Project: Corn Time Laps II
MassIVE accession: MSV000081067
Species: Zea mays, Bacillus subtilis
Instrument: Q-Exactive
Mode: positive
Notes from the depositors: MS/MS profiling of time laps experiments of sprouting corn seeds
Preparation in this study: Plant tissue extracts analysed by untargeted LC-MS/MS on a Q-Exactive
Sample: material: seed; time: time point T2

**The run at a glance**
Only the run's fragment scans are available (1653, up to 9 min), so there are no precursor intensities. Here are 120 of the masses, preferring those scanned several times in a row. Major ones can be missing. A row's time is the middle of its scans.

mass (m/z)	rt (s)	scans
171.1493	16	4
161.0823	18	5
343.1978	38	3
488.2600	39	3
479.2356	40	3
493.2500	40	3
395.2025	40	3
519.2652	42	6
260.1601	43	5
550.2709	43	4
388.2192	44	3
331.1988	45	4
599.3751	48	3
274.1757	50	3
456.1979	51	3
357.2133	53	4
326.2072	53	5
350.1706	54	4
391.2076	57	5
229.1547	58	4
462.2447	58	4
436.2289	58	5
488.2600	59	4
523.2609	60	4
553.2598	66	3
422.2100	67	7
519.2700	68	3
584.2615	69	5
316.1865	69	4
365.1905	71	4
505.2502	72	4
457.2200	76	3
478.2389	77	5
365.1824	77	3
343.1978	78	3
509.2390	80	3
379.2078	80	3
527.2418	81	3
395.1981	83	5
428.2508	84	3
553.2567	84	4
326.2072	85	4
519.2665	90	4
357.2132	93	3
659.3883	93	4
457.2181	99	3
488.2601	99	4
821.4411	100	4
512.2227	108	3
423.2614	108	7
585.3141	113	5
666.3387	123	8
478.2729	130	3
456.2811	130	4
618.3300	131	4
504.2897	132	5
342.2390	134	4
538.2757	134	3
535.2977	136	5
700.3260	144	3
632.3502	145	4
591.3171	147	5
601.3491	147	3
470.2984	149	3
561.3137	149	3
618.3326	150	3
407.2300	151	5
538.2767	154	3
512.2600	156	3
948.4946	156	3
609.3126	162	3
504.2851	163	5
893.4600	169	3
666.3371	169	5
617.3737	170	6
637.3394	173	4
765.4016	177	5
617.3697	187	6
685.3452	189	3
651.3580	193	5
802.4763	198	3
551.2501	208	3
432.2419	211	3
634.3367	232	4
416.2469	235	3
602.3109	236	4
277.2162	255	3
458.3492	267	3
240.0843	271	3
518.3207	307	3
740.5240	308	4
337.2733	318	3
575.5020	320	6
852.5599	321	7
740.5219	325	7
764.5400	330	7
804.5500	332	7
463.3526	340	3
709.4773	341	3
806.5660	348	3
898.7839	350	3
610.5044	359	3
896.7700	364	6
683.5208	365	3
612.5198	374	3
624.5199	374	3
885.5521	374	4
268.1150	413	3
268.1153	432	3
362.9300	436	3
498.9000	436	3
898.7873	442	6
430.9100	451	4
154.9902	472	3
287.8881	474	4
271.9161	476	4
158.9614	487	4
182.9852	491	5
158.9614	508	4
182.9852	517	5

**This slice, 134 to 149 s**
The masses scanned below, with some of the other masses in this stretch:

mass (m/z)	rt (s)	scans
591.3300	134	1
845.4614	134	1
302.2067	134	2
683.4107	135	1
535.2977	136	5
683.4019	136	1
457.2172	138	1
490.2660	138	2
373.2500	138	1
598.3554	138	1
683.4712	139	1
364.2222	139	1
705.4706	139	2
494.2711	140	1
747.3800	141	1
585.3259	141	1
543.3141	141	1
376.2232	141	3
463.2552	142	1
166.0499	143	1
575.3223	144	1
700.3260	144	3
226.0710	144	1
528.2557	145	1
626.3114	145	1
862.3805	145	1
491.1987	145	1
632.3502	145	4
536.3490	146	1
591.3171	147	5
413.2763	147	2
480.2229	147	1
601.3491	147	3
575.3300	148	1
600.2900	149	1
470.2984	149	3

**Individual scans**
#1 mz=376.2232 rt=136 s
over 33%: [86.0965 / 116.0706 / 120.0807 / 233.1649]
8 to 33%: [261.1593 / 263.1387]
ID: Tentatively Leu-Phe-Pro, CC(C)CC(N)C(=O)NC(Cc1ccccc1)C(=O)N1CCCC1C(=O)O or a related isomer (C20H29N3O4, [M+H]+). Estimated probability 0.52.
Possible structures for C20H29N3O4 [M+H]+ (probability):
0.25 Leu-Phe-Pro, CC(C)CC(N)C(=O)NC(Cc1ccccc1)C(=O)N1CCCC1C(=O)O
0.09 Ile-Phe-Pro, CCC(C)C(N)C(=O)NC(Cc1ccccc1)C(=O)N1CCCC1C(=O)O
0.04 Phe-Leu-Pro, CC(C)CC(NC(=O)C(N)Cc1ccccc1)C(=O)N1CCCC1C(=O)O
0.04 Phe-Ile-Pro, CCC(C)C(NC(=O)C(N)Cc1ccccc1)C(=O)N1CCCC1C(=O)O
0.58 none of these
Assigned peaks:
86.0965: C5H12N+
116.0706: C5H10NO2+
120.0807: C8H10N+
233.1649: C14H21N2O+
261.1593: C15H21N2O2+
263.1387: C14H19N2O3+

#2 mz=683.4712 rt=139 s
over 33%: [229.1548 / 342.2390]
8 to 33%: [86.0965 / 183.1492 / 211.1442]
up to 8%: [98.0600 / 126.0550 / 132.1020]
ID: Tentative composition C34H63N6O8+. Estimated probability 0.80.
Assigned peaks:
86.0965: C5H12N+
183.1492: C10H19N2O+
211.1442: C11H19N2O2+
229.1548: C11H21N2O3+
342.2390: C17H32N3O4+

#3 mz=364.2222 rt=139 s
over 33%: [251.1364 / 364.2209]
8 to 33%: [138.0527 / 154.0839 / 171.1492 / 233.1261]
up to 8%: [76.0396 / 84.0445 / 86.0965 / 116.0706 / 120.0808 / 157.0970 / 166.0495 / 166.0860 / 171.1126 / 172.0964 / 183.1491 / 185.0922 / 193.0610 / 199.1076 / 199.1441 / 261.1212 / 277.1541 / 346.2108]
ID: Tentatively diprotin A, CCC(C)C(N)C(=O)N1CCCC1C(=O)NC(C(=O)O)C(C)CC or a related isomer (C17H31N3O4, [M+Na]+). Estimated probability 0.58.
Possible structures for C17H31N3O4 [M+Na]+ (probability):
0.19 diprotin A, CCC(C)C(N)C(=O)N1CCCC1C(=O)NC(C(=O)O)C(C)CC
0.81 none of these
Assigned peaks:
86.0965: C5H12N+
120.0808: C8H10N+
138.0527: C5H9NNaO2+
154.0839: C6H13NNaO2+
171.1492: C9H19N2O+
199.1076: C9H15N2O3+
199.1441: C10H19N2O2+
233.1261: C11H18N2NaO2+
251.1364: C11H20N2NaO3+
364.2209: precursor

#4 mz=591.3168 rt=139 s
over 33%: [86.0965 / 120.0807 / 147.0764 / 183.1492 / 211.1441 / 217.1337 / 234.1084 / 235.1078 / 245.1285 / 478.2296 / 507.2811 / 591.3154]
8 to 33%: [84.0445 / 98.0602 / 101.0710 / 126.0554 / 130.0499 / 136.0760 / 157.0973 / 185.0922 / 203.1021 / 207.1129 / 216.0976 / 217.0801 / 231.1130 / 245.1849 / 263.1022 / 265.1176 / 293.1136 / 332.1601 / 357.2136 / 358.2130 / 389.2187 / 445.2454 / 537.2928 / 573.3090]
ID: Ion C28H43N6O8+, likely [M+H]+ of C28H42N6O8; structure open. Estimated probability 0.79. Likely class: Polypeptides. This scan alone may not settle the call.
Possible structures for C28H42N6O8 [M+H]+ (probability):
0.06 CC(C)CC(N)C(=O)N1CCCC1C(=O)NC(Cc1ccccc1)C(=O)NC(CO)C(=O)NC(CCC(N)=O)C(=O)O (in silico)
0.04 CCC(C)C(N)C(=O)N1CCCC1C(=O)NC(Cc1ccccc1)C(=O)NC(CO)C(=O)NC(CCC(N)=O)C(=O)O (in silico)
0.90 none of these
Assigned peaks:
84.0445: C4H6NO+
86.0965: C5H12N+
98.0602: C5H8NO+
101.0710: C4H9N2O+
120.0807: C8H10N+
126.0554: C6H8NO2+
130.0499: C5H8NO3+
136.0760: C8H10NO+
147.0764: C5H11N2O3+
157.0973: C7H13N2O2+
183.1492: C10H19N2O+
185.0922: C8H13N2O3+
203.1021: C8H15N2O4+
207.1129: C11H15N2O2+
211.1441: C11H19N2O2+
216.0976: C8H14N3O4+
217.0801: C6H11N5O4+•
217.1337: C13H17N2O+
231.1130: C13H15N2O2+
234.1084: C8H16N3O5+
235.1078: C12H15N2O3+
245.1285: C14H17N2O2+
263.1022: C13H15N2O4+
265.1176: C13H17N2O4+
332.1601: C17H22N3O4+
357.2136: C16H29N4O5+
358.2130: C20H28N3O3+
445.2454: C23H33N4O5+
478.2296: C22H32N5O7+
507.2811: C25H39N4O7+
537.2928: C26H41N4O8+
591.3154: precursor

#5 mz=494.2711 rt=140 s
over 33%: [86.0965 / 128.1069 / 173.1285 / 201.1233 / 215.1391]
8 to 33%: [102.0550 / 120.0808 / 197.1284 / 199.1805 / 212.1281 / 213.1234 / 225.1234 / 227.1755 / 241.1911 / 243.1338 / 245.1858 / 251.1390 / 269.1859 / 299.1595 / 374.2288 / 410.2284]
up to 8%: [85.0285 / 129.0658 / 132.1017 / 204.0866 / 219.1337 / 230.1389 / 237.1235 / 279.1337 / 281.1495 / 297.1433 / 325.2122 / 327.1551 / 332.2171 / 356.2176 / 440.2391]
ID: Ion C21H40N3O10+, likely [M+H]+ of C21H39N3O10; structure open. Estimated probability 0.85.
Assigned peaks:
85.0285: C4H5O2+
86.0965: C5H12N+
102.0550: C4H8NO2+
120.0808: C8H10N+
128.1069: C7H14NO+
129.0658: C5H9N2O2+
132.1017: C6H14NO2+
173.1285: C8H17N2O2+
197.1284: C10H17N2O2+
199.1805: C11H23N2O+
201.1233: C9H17N2O3+
204.0866: C8H14NO5+
212.1281: C11H18NO3+
213.1234: C10H17N2O3+
215.1391: C10H19N2O3+
219.1337: C9H19N2O4+
225.1234: C11H17N2O3+
227.1755: C12H23N2O2+
230.1389: C11H20NO4+
237.1235: C12H17N2O3+
241.1911: C13H25N2O2+
243.1338: C11H19N2O4+
245.1858: C12H25N2O3+
251.1390: C13H19N2O3+
269.1859: C14H25N2O3+
299.1595: C14H23N2O5+
325.2122: C17H29N2O4+
332.2171: C15H30N3O5+
356.2176: C17H30N3O5+
374.2288: C17H32N3O6+
410.2284: C20H32N3O6+
440.2391: C21H34N3O7+

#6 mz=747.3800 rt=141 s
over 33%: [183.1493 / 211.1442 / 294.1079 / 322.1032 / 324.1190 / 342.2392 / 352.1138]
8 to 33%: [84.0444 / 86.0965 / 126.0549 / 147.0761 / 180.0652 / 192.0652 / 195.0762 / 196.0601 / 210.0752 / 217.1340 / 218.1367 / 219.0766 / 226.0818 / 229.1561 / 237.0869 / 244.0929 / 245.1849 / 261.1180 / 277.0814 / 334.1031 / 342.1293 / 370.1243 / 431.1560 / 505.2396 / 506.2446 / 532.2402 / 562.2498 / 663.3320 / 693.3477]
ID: Mass differences fit 3 H2O to 693.3477. Fragments with one fitting formula: 147.0761 C5H11N2O3+, 86.0965 C5H12N+, 84.0444 C4H6NO+. Formula: undetermined. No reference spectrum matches.

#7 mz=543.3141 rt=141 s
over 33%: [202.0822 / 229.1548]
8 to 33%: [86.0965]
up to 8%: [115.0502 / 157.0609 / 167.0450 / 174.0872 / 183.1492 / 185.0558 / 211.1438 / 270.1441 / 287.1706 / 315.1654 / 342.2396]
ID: Ion C24H43N6O8+, likely [M+H]+ of C24H42N6O8; structure open. Estimated probability 0.78.
Assigned peaks:
86.0965: C5H12N+
157.0609: C6H9N2O3+
185.0558: C7H9N2O4+
202.0822: C7H12N3O4+
229.1548: C11H21N2O3+

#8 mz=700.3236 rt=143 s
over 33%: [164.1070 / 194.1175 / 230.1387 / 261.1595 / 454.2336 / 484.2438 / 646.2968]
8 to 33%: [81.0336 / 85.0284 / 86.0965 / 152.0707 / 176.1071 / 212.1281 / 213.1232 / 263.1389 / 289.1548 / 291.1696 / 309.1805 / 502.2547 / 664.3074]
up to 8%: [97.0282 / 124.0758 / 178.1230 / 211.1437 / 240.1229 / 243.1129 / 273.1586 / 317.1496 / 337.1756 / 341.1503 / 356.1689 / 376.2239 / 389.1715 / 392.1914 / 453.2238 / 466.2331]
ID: Fragments with one fitting formula: 124.0758 C7H10NO+, 86.0965 C5H12N+, 85.0284 C4H5O2+, 81.0336 C5H5O+. Formula: undetermined. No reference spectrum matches.

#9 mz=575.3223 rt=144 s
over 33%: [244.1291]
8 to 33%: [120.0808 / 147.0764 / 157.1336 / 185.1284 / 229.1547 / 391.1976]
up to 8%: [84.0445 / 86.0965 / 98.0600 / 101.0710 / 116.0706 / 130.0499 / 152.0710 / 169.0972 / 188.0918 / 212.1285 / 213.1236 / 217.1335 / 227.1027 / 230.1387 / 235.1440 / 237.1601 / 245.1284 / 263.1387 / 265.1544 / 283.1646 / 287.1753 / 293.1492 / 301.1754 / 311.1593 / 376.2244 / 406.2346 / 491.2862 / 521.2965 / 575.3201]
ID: Fragments with one fitting formula: 147.0764 C5H11N2O3+, 130.0499 C5H8NO3+, 120.0808 C8H10N+, 86.0965 C5H12N+. Formula: undetermined. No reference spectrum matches.

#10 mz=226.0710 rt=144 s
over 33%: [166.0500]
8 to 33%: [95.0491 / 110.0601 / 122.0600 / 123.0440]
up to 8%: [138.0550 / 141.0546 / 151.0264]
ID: Tentatively HDMBOA, COc1ccc2c(c1)OC(O)C(=O)N2OC (C10H11NO5, [M+H]+). Estimated probability 0.66.
Possible structures for C10H11NO5 [M+H]+ (probability):
0.66 HDMBOA, COc1ccc2c(c1)OC(O)C(=O)N2OC
0.04 4-hydroxy-2,7-dimethoxy-1,4-benzoxazin-3-one, COc1ccc2c(c1)OC(OC)C(=O)N2O
0.03 COC(=O)C(=O)Nc1cc(OC)ccc1O (in silico)
0.27 none of these
Assigned peaks:
95.0491: C6H7O+
110.0601: C6H8NO+
122.0600: C7H8NO+
123.0440: C7H7O2+
138.0550: C7H8NO2+
166.0500: C8H8NO3+

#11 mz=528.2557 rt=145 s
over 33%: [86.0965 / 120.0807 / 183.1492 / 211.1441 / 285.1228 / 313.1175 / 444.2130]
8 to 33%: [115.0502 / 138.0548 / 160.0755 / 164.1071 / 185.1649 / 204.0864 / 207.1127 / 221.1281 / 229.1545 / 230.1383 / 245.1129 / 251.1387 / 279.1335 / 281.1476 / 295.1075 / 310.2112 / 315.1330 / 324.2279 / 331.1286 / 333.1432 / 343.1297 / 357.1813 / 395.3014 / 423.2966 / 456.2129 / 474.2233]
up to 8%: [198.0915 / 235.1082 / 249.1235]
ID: Mass differences fit 3 H2O to 474.2233. Fragments with one fitting formula: 120.0807 C8H10N+, 115.0502 C4H7N2O2+, 86.0965 C5H12N+. Formula: undetermined. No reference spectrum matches.

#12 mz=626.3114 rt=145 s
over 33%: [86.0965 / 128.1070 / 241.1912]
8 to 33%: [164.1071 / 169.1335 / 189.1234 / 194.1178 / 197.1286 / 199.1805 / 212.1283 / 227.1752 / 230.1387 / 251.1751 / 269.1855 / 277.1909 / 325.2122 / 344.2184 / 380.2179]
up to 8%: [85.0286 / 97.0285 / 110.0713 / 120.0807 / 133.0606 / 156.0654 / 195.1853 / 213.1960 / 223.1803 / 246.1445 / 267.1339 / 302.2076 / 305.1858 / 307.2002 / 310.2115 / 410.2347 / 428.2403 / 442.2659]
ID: Fragments with one fitting formula: 86.0965 C5H12N+, 85.0286 C4H5O2+. Formula: undetermined. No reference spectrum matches.

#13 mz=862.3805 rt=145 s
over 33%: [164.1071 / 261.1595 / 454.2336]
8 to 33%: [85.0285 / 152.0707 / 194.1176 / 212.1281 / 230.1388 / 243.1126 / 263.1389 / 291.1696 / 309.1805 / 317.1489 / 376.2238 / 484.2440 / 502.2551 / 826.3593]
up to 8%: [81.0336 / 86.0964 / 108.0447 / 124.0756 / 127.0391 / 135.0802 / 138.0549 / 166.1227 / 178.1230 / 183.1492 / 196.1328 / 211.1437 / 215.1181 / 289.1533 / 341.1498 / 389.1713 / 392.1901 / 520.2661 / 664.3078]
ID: Mass differences fit 2 H2O to 826.3593. Fragments with one fitting formula: 152.0707 C8H10NO2+, 85.0285 C4H5O2+, 81.0336 C5H5O+. Formula: undetermined. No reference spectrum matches.

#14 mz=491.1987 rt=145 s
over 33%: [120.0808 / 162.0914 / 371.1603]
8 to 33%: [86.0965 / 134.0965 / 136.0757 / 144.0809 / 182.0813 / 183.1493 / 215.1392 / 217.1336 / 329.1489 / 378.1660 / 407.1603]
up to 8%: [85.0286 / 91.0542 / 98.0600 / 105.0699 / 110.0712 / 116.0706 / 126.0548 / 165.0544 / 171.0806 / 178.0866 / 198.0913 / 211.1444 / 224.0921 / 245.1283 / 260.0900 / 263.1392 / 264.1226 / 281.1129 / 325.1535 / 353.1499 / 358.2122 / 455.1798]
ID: Fragments with one fitting formula: 144.0809 C10H10N+, 134.0965 C9H12N+, 120.0808 C8H10N+, 105.0699 C8H9+, 86.0965 C5H12N+. Formula: undetermined. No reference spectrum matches.

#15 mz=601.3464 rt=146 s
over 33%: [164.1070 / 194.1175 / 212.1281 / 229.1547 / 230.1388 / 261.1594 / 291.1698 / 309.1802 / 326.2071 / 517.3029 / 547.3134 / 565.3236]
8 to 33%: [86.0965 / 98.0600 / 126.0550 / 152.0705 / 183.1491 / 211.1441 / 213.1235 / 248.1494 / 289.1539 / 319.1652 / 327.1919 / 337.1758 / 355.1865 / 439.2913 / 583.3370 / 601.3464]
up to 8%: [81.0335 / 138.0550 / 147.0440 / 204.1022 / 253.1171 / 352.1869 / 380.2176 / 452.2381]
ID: Tentative composition C28H49N4O10+. Estimated probability 0.76.
Assigned peaks:
81.0335: C5H5O+
86.0965: C5H12N+
98.0600: C5H8NO+
126.0550: C6H8NO2+
138.0550: C7H8NO2+
147.0440: C9H7O2+
152.0705: C8H10NO2+
164.1070: C10H14NO+
183.1491: C10H19N2O+
194.1175: C11H16NO2+
204.1022: C12H14NO2+
211.1441: C11H19N2O2+
212.1281: C11H18NO3+
213.1235: C10H17N2O3+
229.1547: C11H21N2O3+
230.1388: C11H20NO4+
248.1494: C11H22NO5+
253.1171: C12H17N2O4+
261.1594: C15H21N2O2+
289.1539: C16H21N2O3+
291.1698: C16H23N2O3+
309.1802: C16H25N2O4+
319.1652: C17H23N2O4+
326.2071: C16H28N3O4+
327.1919: C16H27N2O5+
337.1758: C17H25N2O5+
352.1869: C17H26N3O5+
355.1865: C17H27N2O6+
380.2176: C19H30N3O5+
439.2913: C22H39N4O5+
452.2381: C22H34N3O7+
547.3134: C28H43N4O7+
565.3236: C28H45N4O8+
583.3370: C28H47N4O9+
601.3464: precursor

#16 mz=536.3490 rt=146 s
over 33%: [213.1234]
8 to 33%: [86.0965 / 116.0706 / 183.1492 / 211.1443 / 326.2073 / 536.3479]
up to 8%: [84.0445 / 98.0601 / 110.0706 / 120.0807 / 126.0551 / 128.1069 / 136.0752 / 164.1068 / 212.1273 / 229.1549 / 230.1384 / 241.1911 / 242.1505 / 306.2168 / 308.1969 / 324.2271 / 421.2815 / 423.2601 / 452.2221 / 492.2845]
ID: Fragments with one fitting formula: 116.0706 C5H10NO2+, 86.0965 C5H12N+. Formula: undetermined. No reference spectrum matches.

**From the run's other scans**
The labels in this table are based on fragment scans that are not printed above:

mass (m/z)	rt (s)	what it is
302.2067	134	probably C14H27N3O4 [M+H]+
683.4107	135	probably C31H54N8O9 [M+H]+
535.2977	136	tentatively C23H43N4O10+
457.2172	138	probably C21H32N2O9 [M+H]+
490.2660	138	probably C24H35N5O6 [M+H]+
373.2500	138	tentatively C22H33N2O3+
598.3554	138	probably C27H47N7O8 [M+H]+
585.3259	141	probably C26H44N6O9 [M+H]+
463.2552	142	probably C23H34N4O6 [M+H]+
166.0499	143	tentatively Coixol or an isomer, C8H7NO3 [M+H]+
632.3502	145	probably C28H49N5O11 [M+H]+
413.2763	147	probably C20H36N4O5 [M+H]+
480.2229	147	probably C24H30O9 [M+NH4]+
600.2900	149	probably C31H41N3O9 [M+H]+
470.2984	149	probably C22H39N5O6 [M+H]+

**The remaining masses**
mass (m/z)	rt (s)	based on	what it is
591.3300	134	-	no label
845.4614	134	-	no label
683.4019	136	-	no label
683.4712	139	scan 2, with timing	probably [2M+H]+ of the molecule that gives 364.2222 (tentatively diprotin A or an isomer)
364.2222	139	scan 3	tentatively diprotin A or an isomer, C17H31N3O4 [M+Na]+
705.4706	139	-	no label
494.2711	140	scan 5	probably C21H39N3O10 [M+H]+
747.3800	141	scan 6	no label
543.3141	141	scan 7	probably C24H42N6O8 [M+H]+
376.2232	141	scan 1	tentatively Leu-Phe-Pro or an isomer, C20H29N3O4 [M+H]+
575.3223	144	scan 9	no label
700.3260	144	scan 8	no label
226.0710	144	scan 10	tentatively HDMBOA, C10H11NO5 [M+H]+
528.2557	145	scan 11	no label
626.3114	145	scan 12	no label
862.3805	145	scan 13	no label
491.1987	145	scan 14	no label
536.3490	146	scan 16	no label
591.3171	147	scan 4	probably C28H42N6O8 [M+H]+
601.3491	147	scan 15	tentatively C28H49N4O10+
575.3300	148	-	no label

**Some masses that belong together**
- At 139 s, 2 masses probably come from one molecule, tentatively diprotin A or an isomer (C17H31N3O4): 364.2222 [M+Na]+ and 683.4712 [2M+H]+.